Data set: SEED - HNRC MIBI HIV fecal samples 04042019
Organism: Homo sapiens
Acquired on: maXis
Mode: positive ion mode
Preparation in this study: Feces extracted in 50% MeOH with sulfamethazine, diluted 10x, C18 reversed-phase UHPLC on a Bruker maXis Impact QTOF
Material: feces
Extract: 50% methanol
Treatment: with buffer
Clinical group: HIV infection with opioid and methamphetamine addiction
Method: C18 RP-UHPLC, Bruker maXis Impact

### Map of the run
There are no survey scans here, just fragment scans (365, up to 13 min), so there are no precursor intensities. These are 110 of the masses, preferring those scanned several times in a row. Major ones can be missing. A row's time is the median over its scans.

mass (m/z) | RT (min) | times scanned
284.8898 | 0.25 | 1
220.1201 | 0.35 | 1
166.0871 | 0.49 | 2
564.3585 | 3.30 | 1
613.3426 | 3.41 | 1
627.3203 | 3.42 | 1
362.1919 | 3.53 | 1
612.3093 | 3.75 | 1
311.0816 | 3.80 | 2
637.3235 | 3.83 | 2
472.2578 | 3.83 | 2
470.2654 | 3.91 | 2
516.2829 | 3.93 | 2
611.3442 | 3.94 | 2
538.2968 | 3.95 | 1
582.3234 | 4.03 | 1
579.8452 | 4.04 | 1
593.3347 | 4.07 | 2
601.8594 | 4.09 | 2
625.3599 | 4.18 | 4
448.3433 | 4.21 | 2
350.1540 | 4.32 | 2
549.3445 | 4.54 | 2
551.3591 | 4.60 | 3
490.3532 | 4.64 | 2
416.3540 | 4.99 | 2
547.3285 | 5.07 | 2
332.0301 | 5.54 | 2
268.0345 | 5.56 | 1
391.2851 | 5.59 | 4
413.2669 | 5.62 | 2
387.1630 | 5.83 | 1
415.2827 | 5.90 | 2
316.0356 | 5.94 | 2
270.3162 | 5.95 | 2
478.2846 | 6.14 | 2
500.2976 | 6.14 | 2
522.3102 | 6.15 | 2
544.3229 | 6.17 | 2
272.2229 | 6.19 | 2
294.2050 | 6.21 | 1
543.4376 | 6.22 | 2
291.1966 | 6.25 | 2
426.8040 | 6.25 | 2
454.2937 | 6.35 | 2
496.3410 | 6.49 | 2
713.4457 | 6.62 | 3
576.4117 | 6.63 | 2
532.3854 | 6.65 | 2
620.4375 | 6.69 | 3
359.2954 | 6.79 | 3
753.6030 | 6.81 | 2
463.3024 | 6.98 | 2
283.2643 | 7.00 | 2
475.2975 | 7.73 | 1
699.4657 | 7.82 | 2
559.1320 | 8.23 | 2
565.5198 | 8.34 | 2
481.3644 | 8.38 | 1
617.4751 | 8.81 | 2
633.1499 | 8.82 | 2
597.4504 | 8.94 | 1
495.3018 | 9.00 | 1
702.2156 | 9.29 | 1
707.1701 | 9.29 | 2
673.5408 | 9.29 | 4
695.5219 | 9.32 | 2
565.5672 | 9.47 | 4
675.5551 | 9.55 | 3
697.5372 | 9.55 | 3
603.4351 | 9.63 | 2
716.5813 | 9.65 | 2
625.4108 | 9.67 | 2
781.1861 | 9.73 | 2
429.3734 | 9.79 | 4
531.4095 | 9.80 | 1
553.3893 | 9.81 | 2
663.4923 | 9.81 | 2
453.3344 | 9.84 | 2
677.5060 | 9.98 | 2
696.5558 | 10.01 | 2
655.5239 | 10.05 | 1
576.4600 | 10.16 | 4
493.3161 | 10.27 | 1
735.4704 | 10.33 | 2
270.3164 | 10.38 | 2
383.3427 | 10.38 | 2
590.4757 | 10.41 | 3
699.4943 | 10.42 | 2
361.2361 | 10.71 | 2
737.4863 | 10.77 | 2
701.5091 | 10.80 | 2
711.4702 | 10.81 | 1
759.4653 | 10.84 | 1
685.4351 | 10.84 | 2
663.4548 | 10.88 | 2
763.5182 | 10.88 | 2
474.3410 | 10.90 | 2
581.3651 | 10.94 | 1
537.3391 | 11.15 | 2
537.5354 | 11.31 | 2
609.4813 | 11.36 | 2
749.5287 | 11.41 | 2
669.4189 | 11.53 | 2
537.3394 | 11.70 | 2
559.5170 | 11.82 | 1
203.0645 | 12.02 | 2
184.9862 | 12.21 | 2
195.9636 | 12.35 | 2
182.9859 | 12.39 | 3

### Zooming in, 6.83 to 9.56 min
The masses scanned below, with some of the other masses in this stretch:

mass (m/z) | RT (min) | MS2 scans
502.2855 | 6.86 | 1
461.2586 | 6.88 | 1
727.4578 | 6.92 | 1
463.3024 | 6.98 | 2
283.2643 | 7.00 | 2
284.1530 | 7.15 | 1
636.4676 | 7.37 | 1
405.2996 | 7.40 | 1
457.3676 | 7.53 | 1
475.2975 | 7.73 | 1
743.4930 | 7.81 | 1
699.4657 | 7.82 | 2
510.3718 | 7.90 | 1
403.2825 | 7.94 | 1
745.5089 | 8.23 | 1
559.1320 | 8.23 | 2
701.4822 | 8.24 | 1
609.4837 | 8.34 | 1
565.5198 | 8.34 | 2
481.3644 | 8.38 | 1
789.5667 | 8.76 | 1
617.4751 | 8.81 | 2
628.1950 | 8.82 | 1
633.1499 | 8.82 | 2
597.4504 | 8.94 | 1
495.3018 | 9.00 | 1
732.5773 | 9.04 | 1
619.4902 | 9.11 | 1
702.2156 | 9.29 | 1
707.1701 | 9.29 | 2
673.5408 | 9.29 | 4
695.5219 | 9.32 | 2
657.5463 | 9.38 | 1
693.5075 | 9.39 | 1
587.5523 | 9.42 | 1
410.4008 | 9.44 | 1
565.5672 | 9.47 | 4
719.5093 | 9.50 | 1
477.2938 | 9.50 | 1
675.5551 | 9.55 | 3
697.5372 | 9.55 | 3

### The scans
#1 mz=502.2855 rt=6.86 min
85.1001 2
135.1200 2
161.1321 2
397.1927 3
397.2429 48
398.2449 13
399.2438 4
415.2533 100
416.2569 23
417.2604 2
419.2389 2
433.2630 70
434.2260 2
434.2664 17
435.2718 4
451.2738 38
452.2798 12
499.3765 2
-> Formula candidates: C25H44NO7S+, score 0.08.

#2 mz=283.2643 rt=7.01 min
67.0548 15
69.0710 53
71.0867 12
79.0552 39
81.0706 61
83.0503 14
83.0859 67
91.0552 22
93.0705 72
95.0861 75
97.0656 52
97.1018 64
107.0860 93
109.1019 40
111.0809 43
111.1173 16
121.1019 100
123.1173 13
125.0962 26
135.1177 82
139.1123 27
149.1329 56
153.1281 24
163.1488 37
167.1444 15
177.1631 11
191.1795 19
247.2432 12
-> C18H35O2+; most likely C18H34O2 as [M+H]+. No structure assigned. Class: Fatty Acyls.
Peak formulas, by exact mass:
  67.0548 C5H7+
  69.0710 C5H9+
  71.0867 C5H11+
  79.0552 C6H7+
  81.0706 C6H9+
  83.0503 C5H7O+
  83.0859 C6H11+
  91.0552 C7H7+
  93.0705 C7H9+
  95.0861 C7H11+
  97.0656 C6H9O+
  97.1018 C7H13+
  107.0860 C8H11+
  109.1019 C8H13+
  111.0809 C7H11O+
  111.1173 C8H15+
  121.1019 C9H13+
  123.1173 C9H15+
  125.0962 C8H13O+
  135.1177 C10H15+
  139.1123 C9H15O+
  149.1329 C11H17+
  153.1281 C10H17O+
  167.1444 C11H19O+
  247.2432 C18H31+

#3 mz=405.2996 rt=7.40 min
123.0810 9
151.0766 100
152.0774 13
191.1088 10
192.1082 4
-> Tentatively 11'-Carboxy-gamma-chromanol, Cc1c(O)cc2c(c1C)OC(C)(CCCC(C)CCCC(C)CCC(=O)O)CC2 or a related isomer (C25H40O4, [M+H]+).
Peak formulas, by exact mass:
  123.0810 C8H11O+
  151.0766 C9H11O2+

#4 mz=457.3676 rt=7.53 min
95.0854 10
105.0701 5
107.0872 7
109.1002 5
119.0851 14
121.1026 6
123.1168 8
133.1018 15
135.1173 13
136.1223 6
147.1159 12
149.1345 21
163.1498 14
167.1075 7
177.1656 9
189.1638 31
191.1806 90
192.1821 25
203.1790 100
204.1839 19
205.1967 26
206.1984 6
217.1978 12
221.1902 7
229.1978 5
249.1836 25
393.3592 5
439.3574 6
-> Low-mass fragments fit 167.1075 C10H15O2+, 135.1173 C10H15+, 133.1018 C10H13+.

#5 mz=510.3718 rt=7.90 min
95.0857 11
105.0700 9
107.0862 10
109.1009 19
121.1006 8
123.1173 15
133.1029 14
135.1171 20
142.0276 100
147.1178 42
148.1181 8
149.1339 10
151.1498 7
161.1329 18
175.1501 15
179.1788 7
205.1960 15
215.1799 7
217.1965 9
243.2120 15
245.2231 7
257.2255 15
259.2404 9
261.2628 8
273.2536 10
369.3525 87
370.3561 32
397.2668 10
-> [M+H]+ of C29H52NO4P; best candidate, uncertain: CC(C)CCCC(C)C1CCC2C3CC=C4CC(OP(=O)(O)OCCN)CCC4(C)C3CCC12C. Class: Steroids and steroid derivatives.
Structure candidates for C29H52NO4P [M+H]+, most likely first:
  CC(C)CCCC(C)C1CCC2C3CC=C4CC(OP(=O)(O)OCCN)CCC4(C)C3CCC12C 56%
  CC(C)CCCC(C)C1CCC2C3CC=C4CC(NCCOP(=O)(O)O)CCC4(C)C3CCC12C (in silico) 4%
  other 40%
Peak formulas, by exact mass:
  95.0857 C7H11+
  105.0700 C8H9+
  107.0862 C8H11+
  109.1009 C8H13+
  123.1173 C9H15+
  135.1171 C10H15+
  142.0276 C2H9NO4P+
  147.1178 C11H15+
  149.1339 C11H17+
  161.1329 C12H17+
  205.1960 C15H25+
  215.1799 C16H23+
  217.1965 C16H25+
  243.2120 C18H27+
  369.3525 C27H45+

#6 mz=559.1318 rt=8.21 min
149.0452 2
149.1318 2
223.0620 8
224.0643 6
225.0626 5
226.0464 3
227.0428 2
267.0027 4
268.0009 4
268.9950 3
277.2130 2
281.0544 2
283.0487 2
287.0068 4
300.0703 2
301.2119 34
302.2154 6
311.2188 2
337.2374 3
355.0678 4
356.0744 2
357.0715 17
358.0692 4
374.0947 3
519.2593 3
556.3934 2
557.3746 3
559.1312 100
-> Reads as siloxane background ion. This scan alone may not settle the call.

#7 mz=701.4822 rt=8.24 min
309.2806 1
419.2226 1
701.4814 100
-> C36H70NaO11+; most likely C36H70O11 as [M+Na]+. No structure assigned. This scan alone may not settle the call.
Structure candidates for C36H70O11 [M+Na]+, most likely first:
  CCCCCCCCC=CCCCCCCCC(=O)OCCOCCOCCOCCOCCOCCOCCOCCOCCO 37%
  other 63%
Peak formulas, by exact mass:
  309.2806 C20H37O2+
  701.4814 C36H70NaO11+ precursor

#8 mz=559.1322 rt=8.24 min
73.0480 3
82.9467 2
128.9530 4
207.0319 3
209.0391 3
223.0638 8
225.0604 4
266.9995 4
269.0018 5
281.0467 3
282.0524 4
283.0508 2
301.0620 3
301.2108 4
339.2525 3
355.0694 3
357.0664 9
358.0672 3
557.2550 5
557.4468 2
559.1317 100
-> Reads as siloxane background ion. This scan alone may not settle the call.

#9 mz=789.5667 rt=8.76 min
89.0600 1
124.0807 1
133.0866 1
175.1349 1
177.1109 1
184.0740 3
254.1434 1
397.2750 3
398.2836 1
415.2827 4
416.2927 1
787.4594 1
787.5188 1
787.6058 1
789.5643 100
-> Low-mass fragments fit 133.0866 C6H13O3+, 89.0600 C4H9O2+. Often a marker: 133.0866 (polyethylene glycol unit), 89.0600 (polyethylene glycol unit); isomers are possible.

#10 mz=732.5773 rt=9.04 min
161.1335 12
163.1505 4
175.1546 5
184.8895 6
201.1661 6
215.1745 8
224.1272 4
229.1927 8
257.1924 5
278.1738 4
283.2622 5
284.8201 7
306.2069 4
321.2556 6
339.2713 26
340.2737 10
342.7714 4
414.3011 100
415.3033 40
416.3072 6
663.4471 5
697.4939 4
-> C44H78NO7+; most likely C44H77NO7 as [M+H]+. No structure assigned. This scan alone may not settle the call.
Structure candidates for C44H77NO7 [M+H]+, most likely first:
  CCCCCCC(O)CCCCCCCCCCC(=O)OC1CCC2(C)C(CCC3C2CC(O)C2(C)C(C(C)CCC(=O)NCC(=O)O)CCC32)C1 (in silico) 13%
  other 87%
Peak formulas, by exact mass:
  161.1335 C12H17+
  306.2069 C18H28NO3+
  414.3011 C26H40NO3+

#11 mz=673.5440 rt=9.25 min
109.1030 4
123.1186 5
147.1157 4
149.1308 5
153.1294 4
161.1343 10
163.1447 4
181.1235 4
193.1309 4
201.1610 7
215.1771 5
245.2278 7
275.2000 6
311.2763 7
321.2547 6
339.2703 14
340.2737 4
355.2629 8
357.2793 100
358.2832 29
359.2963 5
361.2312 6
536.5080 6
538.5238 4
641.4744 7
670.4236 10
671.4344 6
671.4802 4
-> The ion is C42H73O6+. This scan alone may not settle the call.

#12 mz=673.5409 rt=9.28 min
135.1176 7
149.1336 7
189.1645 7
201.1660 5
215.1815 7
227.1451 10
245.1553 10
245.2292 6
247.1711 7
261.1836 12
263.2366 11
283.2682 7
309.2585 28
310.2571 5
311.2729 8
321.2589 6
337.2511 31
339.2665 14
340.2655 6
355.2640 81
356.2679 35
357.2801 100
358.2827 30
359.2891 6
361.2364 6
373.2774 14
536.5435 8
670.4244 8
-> Best ion formula, uncertain: C42H73O6+.
Peak formulas, by exact mass:
  135.1176 C10H15+
  149.1336 C11H17+
  189.1645 C14H21+
  245.1553 C16H21O2+
  247.1711 C16H23O2+
  309.2585 C23H33+
  321.2589 C24H33+
  355.2640 C24H35O2+
  357.2801 C24H37O2+

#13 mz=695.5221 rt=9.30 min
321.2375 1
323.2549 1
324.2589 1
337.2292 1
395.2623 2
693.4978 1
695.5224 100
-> Best ion formula, uncertain: C42H72NaO6+. This scan alone may not settle the call.

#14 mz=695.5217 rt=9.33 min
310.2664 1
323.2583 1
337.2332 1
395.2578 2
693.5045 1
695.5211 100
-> Best ion formula, uncertain: C42H72NaO6+.
Peak formulas, by exact mass:
  310.2664 C23H34+•
  395.2578 C24H36NaO3+
  695.5211 C42H72NaO6+ precursor

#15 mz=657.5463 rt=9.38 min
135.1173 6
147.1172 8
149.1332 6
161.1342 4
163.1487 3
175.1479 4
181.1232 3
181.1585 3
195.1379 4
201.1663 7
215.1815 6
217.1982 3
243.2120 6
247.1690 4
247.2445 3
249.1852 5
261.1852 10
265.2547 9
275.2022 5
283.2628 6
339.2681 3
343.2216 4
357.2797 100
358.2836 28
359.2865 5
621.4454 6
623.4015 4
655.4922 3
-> C42H73O5+; most likely C42H72O5 as [M+H]+. No structure assigned.
Peak formulas, by exact mass:
  135.1173 C10H15+
  147.1172 C11H15+
  149.1332 C11H17+
  195.1379 C12H19O2+
  243.2120 C18H27+
  249.1852 C16H25O2+
  261.1852 C17H25O2+
  265.2547 C18H33O+
  275.2022 C18H27O2+
  357.2797 C24H37O2+

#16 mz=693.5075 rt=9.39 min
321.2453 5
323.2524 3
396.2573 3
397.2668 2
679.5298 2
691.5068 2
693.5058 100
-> The ion is C42H70NaO6+. This ion alone may not settle the call.

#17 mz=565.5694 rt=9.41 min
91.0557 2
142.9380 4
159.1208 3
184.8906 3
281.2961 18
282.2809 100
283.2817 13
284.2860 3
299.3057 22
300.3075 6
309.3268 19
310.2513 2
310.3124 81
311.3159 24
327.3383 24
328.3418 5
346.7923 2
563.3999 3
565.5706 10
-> Likely N-[2-(hexadecanoylamino)ethyl]octadecanamide, CCCCCCCCCCCCCCCCCC(=O)NCCNC(=O)CCCCCCCCCCCCCCC or a close isomer (C36H72N2O2, [M+H]+).
Peak formulas, by exact mass:
  281.2961 C18H37N2+
  282.2809 C18H36NO+
  309.3268 C20H41N2+
  310.3124 C20H40NO+
  327.3383 C20H43N2O+
  565.5706 C36H73N2O2+ precursor

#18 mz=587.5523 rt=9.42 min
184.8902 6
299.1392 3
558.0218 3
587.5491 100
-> Reads as inorganic or metal-containing ion. This scan alone may not settle the call.

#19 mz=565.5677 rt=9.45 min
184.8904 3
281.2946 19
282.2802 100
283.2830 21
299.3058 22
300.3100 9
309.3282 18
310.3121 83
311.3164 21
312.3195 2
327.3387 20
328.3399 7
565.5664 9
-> Likely N-[2-(hexadecanoylamino)ethyl]octadecanamide, CCCCCCCCCCCCCCCCCC(=O)NCCNC(=O)CCCCCCCCCCCCCCC or a close isomer (C36H72N2O2, [M+H]+).
Peak formulas, by exact mass:
  282.2802 C18H36NO+
  309.3282 C20H41N2+
  310.3121 C20H40NO+
  327.3387 C20H43N2O+
  565.5664 C36H73N2O2+ precursor

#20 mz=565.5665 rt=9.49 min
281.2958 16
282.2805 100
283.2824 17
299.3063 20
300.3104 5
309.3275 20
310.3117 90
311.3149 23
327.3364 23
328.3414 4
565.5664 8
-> Likely N-[2-(hexadecanoylamino)ethyl]octadecanamide, CCCCCCCCCCCCCCCCCC(=O)NCCNC(=O)CCCCCCCCCCCCCCC or a close isomer (C36H72N2O2, [M+H]+).
Peak formulas, by exact mass:
  281.2958 C18H37N2+
  282.2805 C18H36NO+
  299.3063 C18H39N2O+
  309.3275 C20H41N2+
  310.3117 C20H40NO+
  565.5664 C36H73N2O2+ precursor

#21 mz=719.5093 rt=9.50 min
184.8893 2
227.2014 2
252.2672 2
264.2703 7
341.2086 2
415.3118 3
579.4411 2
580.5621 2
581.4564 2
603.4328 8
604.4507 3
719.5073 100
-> Best ion formula, uncertain: C40H72NaO9+. This ion alone may not settle the call.

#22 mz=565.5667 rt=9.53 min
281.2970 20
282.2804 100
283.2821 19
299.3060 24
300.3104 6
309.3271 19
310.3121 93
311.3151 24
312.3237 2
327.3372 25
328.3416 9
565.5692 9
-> Likely N-[2-(hexadecanoylamino)ethyl]octadecanamide, CCCCCCCCCCCCCCCCCC(=O)NCCNC(=O)CCCCCCCCCCCCCCC or a close isomer (C36H72N2O2, [M+H]+).
Peak formulas, by exact mass:
  281.2970 C18H37N2+
  282.2804 C18H36NO+
  309.3271 C20H41N2+
  310.3121 C20H40NO+
  565.5692 C36H73N2O2+ precursor

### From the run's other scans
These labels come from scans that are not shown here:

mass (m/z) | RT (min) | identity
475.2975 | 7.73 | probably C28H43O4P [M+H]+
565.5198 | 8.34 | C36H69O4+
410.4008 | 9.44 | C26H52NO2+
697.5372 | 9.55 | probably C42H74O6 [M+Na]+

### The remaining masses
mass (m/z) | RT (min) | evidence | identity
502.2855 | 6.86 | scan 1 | unknown
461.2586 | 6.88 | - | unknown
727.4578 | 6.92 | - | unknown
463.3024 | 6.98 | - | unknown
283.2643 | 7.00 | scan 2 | probably C18H34O2 [M+H]+
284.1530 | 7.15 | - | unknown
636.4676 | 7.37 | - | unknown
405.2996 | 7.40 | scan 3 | tentatively 11'-Carboxy-gamma-chromanol or an isomer, C25H40O4 [M+H]+
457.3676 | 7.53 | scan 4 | unknown
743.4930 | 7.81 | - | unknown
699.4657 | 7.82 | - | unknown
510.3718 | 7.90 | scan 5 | tentatively CC(C)CCCC(C)C1CCC2C3CC=C4CC(OP(=O)(O)OCCN)CCC4(C)C3CCC12C, C29H52NO4P [M+H]+
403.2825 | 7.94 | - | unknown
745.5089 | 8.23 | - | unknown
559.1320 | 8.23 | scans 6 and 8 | probably a siloxane background ion
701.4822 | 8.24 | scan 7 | probably C36H70O11 [M+Na]+
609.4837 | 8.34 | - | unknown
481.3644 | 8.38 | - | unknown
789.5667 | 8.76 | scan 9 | unknown
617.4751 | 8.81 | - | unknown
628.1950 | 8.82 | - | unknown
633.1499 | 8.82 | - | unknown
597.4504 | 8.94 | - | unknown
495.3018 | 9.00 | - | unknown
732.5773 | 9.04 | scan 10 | probably C44H77NO7 [M+H]+
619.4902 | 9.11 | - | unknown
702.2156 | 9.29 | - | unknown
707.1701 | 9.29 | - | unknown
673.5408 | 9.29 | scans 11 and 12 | probably C42H73O6+
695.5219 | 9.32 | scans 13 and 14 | tentatively C42H72NaO6+
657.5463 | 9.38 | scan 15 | probably C42H72O5 [M+H]+
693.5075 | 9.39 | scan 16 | probably C42H70NaO6+
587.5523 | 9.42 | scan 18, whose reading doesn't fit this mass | unknown
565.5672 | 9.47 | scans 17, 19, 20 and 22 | likely N-[2-(hexadecanoylamino)ethyl]octadecanamide or an isomer, C36H72N2O2 [M+H]+, usually a lab contaminant
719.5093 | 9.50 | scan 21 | tentatively C40H72NaO9+
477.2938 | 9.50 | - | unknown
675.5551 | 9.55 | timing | probably [M+H]+ of the molecule that gives 697.5372 (C42H74O6)

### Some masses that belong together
- At 9.55 min, 2 masses probably come from one molecule, C42H74O6: 697.5372 [M+Na]+ and 675.5551 [M+H]+.